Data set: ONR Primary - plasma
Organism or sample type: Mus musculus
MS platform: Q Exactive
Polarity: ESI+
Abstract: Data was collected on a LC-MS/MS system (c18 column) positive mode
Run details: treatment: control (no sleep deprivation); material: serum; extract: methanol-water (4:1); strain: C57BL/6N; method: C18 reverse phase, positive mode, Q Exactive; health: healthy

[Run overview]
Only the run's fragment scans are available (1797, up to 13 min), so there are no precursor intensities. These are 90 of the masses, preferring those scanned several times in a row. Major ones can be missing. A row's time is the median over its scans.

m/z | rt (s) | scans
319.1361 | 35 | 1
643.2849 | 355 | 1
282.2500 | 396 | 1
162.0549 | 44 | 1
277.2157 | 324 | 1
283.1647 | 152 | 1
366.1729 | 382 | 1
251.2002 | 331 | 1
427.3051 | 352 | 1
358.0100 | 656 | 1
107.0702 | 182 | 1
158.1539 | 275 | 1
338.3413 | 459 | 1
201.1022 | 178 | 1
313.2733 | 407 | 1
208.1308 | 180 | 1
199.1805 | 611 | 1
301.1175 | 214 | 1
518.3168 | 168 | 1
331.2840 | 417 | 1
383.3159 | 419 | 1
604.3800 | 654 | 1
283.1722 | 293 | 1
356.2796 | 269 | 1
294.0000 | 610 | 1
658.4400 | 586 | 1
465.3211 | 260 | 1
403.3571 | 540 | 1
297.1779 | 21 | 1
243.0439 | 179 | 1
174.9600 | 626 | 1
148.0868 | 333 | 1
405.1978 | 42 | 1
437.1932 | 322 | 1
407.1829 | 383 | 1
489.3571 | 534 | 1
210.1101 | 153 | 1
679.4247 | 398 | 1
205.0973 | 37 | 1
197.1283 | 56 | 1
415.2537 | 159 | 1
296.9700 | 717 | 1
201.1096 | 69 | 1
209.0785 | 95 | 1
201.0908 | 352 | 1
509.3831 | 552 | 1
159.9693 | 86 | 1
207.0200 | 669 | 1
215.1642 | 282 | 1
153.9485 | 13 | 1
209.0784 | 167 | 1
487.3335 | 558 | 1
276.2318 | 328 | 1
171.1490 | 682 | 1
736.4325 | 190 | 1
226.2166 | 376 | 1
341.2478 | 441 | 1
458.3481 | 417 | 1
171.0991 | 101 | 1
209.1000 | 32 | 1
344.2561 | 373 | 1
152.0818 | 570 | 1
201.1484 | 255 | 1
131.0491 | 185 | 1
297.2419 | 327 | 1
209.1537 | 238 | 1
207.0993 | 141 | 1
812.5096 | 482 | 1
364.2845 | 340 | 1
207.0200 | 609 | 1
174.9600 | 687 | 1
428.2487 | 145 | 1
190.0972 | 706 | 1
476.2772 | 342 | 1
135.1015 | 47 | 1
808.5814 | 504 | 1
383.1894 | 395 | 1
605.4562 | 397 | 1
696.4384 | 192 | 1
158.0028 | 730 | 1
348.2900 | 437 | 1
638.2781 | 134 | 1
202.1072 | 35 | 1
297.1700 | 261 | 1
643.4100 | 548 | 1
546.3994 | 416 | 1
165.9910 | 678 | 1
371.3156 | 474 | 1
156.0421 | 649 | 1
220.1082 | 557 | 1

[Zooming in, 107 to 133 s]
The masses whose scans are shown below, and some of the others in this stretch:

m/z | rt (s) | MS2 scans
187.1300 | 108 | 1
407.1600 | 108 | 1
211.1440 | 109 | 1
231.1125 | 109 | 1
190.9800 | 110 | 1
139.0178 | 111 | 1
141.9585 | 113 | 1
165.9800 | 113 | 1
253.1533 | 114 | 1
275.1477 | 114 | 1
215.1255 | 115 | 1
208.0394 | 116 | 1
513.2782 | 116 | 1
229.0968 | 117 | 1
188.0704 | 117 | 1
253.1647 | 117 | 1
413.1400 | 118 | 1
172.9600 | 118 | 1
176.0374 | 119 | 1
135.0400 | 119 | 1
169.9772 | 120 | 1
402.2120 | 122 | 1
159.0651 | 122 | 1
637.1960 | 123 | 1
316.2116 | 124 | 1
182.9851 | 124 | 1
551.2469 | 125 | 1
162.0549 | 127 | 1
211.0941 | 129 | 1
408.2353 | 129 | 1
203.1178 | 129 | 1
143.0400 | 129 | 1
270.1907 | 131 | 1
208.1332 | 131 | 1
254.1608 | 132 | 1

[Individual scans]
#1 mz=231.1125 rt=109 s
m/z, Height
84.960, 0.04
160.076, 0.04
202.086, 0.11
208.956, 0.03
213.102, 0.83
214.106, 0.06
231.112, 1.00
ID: Ion C13H15N2O2+, likely [M+H]+ of C13H14N2O2; structure open.
Fragment ions:
- m/z 160.076 C10H10NO+ loss of C3H5NO
- m/z 202.086 C12H12NO2+ loss of CH3N
- m/z 213.102 C13H13N2O+ loss of H2O
- m/z 231.112 precursor

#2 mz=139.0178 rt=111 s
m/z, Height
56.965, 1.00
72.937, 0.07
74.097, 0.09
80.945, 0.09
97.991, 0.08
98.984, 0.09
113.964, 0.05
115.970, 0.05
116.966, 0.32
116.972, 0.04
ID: Likely inorganic or metal-containing ion.

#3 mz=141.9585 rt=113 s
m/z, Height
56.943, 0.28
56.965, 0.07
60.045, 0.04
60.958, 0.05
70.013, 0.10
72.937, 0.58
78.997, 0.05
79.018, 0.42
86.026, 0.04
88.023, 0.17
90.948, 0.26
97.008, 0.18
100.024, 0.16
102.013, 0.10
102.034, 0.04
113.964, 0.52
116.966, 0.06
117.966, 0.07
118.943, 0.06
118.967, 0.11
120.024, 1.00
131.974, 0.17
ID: Likely inorganic or metal-containing ion. A better scan would help confirm this.

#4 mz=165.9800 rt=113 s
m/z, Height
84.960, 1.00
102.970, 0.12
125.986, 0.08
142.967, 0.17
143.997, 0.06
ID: Likely inorganic or metal-containing ion.

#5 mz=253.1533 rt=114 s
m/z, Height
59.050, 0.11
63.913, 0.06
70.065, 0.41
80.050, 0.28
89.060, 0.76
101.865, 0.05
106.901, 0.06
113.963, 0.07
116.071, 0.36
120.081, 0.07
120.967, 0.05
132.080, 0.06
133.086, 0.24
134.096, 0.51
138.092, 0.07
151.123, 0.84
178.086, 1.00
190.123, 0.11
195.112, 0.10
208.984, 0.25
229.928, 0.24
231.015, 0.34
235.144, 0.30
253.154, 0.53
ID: Best ion formula, uncertain: C13H21N2O3+.
Fragment ions:
- m/z 59.050 C3H7O+
- m/z 70.065 C4H8N+
- m/z 80.050 C5H6N+
- m/z 116.071 C5H10NO2+
- m/z 120.081 C8H10N+
- m/z 132.080 C9H10N+
- m/z 134.096 C9H12N+
- m/z 138.092 C8H12NO+
- m/z 151.123 C9H15N2+
- m/z 178.086 C10H12NO2+ loss of C3H9NO
- m/z 190.123 C12H16NO+ loss of CH5NO2
- m/z 195.112 C10H15N2O2+ loss of C3H6O
- m/z 235.144 C13H19N2O2+ loss of H2O
- m/z 253.154 precursor

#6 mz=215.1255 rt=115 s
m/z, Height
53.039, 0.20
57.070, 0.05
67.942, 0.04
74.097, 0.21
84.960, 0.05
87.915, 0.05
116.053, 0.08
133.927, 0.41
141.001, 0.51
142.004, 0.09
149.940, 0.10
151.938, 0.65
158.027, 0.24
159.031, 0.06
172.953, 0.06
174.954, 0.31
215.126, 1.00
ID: Small ions: 74.097 C4H12N+, 57.070 C4H9+.

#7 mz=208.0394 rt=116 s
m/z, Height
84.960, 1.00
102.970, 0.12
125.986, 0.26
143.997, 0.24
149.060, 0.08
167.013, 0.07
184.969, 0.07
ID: Likely inorganic or metal-containing ion.

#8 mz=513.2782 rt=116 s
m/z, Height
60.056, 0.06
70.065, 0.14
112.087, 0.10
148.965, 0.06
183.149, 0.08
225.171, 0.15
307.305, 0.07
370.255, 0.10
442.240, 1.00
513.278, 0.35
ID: Small ions: 112.087 C5H10N3+, 70.065 C4H8N+.

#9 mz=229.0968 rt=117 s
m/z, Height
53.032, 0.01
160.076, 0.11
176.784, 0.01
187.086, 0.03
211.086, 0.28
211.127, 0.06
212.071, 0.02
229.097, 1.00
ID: Ion C13H13N2O2+, likely [M+H]+ of C13H12N2O2; structure open.
Fragment ions:
- m/z 160.076 C10H10NO+ loss of C3H3NO
- m/z 187.086 C11H11N2O+ loss of C2H2O
- m/z 211.086 C13H11N2O+ loss of H2O
- m/z 212.071 C13H10NO2+ loss of NH3
- m/z 229.097 precursor

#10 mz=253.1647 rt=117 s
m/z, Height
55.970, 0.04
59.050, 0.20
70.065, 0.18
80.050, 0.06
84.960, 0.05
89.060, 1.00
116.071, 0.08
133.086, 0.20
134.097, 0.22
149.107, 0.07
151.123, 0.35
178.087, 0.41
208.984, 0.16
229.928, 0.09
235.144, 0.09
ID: Small ions: 151.123 C9H15N2+, 149.107 C9H13N2+, 134.097 C9H12N+, 133.086 C6H13O3+, 116.071 C5H10NO2+, 89.060 C4H9O2+, 80.050 C5H6N+, 70.065 C4H8N+, 59.050 C3H7O+.

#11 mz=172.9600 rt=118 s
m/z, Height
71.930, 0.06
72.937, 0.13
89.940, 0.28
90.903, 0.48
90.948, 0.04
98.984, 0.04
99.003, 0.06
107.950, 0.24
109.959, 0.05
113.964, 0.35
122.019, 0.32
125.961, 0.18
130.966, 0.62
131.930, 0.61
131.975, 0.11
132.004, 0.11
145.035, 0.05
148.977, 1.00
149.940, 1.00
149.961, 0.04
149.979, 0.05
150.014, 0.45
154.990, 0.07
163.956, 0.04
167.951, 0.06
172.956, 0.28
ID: Likely inorganic or metal-containing ion.

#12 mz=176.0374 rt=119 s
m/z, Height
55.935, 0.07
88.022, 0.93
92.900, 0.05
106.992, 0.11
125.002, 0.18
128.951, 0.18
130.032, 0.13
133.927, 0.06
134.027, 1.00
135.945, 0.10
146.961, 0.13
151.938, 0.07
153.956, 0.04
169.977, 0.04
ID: [M+H]+ of C6H9NO3S; best candidate, uncertain: CC(=O)N1CSCC1C(=O)O. Class: Carboxylic acids and derivatives.
Fragment ions:
- m/z 88.022 C3H6NS+ loss of C3H4O3
- m/z 130.032 C5H8NOS+ loss of CH2O2
- m/z 134.027 C4H8NO2S+ loss of C2H2O
Ranked candidates for C6H9NO3S [M+H]+:
- 68% CC(=O)N1CSCC1C(=O)O
- 7% N-Acetyl-thiaproline, CC(=O)N1CCSC1C(=O)O
- 25% not listed

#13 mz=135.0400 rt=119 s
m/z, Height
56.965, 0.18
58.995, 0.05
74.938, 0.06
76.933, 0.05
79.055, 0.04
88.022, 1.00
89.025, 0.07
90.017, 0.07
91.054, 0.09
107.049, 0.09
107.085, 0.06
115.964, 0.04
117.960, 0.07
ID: Unassigned.

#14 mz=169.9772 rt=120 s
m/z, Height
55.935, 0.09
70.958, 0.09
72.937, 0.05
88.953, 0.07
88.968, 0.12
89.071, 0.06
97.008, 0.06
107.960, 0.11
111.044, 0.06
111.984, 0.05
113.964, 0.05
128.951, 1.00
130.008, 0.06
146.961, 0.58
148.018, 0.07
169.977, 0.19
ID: Likely inorganic or metal-containing ion.

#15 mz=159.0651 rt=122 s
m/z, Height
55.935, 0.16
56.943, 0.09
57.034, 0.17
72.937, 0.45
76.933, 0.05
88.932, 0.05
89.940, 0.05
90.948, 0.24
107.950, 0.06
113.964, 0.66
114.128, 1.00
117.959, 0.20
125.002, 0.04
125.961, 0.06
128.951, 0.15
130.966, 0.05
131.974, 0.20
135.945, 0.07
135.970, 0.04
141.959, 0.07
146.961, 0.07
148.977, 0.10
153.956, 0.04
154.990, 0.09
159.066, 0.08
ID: Best ion formula, uncertain: C7H11O4+. The call may need more than this one scan. Some main peaks are unassigned, so the spectrum may be mixed.

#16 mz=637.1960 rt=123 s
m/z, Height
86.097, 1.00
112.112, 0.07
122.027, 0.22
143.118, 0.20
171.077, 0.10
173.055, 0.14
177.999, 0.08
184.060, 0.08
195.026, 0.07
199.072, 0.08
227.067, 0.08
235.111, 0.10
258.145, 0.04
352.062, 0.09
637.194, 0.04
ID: Ion C23H37N6O11S2+, likely [M+H]+ of C23H36N6O11S2; structure open.
Fragment ions:
- m/z 86.097 C5H12N+
- m/z 112.112 C7H14N+
- m/z 122.027 C3H8NO2S+
- m/z 143.118 C7H15N2O+
- m/z 171.077 C7H11N2O3+
- m/z 173.055 C6H9N2O4+
- m/z 184.060 C8H10NO4+
- m/z 199.072 C8H11N2O4+
- m/z 258.145 C11H20N3O4+
- m/z 637.194 precursor

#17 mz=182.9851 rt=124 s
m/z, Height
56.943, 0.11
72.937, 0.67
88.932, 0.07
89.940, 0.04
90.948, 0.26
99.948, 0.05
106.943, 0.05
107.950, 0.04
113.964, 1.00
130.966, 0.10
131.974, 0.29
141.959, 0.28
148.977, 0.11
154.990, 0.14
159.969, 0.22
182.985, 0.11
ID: Likely inorganic or metal-containing ion.

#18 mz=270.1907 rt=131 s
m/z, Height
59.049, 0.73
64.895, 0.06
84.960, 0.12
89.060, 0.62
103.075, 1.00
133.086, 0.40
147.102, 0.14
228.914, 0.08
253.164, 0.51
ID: C11H24O6, seen as [M+NH4]+; assigned to 2,5,8,11,14-Pentaoxahexadecan-16-ol, COCCOCCOCCOCCOCCO.
Fragment ions:
- m/z 59.049 C3H7O+
- m/z 89.060 C4H9O2+
- m/z 103.075 C5H11O2+ (piece *CCOCCOC)
- m/z 133.086 C6H13O3+
- m/z 147.102 C7H15O3+ (piece *CCOCCOCCOC)
- m/z 253.164 C11H25O6+ loss of NH3
Ranked candidates for C11H24O6 [M+NH4]+:
- 91% 2,5,8,11,14-Pentaoxahexadecan-16-ol, COCCOCCOCCOCCOCCO
- 9% not listed

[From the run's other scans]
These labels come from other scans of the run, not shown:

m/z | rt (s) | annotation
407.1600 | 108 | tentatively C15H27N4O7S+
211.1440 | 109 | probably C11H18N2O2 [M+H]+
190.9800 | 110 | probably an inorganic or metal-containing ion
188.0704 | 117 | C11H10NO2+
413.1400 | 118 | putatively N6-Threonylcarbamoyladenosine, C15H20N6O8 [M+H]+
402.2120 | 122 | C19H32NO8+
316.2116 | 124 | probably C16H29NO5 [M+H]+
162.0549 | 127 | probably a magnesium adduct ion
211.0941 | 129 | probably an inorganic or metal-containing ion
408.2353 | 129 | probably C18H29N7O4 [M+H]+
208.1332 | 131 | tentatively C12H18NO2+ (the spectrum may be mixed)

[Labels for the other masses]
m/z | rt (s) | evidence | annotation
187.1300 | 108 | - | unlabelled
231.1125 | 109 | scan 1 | probably C13H14N2O2 [M+H]+
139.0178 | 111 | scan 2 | probably an inorganic or metal-containing ion
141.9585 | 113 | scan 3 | probably an inorganic or metal-containing ion
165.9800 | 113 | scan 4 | probably an inorganic or metal-containing ion
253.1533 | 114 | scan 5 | tentatively C13H21N2O3+
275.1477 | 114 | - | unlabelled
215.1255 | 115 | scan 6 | unlabelled
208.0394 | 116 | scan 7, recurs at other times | probably an inorganic or metal-containing ion (perhaps background, or a peak's tail)
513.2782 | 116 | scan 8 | unlabelled
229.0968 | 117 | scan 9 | probably C13H12N2O2 [M+H]+
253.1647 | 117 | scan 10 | unlabelled
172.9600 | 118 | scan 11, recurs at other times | probably an inorganic or metal-containing ion (perhaps background, or a peak's tail)
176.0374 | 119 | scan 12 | tentatively CC(=O)N1CSCC1C(=O)O, C6H9NO3S [M+H]+
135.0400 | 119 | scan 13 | unlabelled
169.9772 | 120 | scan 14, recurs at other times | probably an inorganic or metal-containing ion (perhaps background, or a peak's tail)
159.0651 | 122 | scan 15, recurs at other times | tentatively C7H11O4+ (the spectrum may be mixed) (perhaps background, or a peak's tail)
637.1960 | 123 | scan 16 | probably C23H36N6O11S2 [M+H]+
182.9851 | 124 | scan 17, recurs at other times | probably an inorganic or metal-containing ion (perhaps background, or a peak's tail)
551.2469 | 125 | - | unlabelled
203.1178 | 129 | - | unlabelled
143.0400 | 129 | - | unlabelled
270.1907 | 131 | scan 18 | 2,5,8,11,14-Pentaoxahexadecan-16-ol, C11H24O6 [M+NH4]+, usually a lab contaminant
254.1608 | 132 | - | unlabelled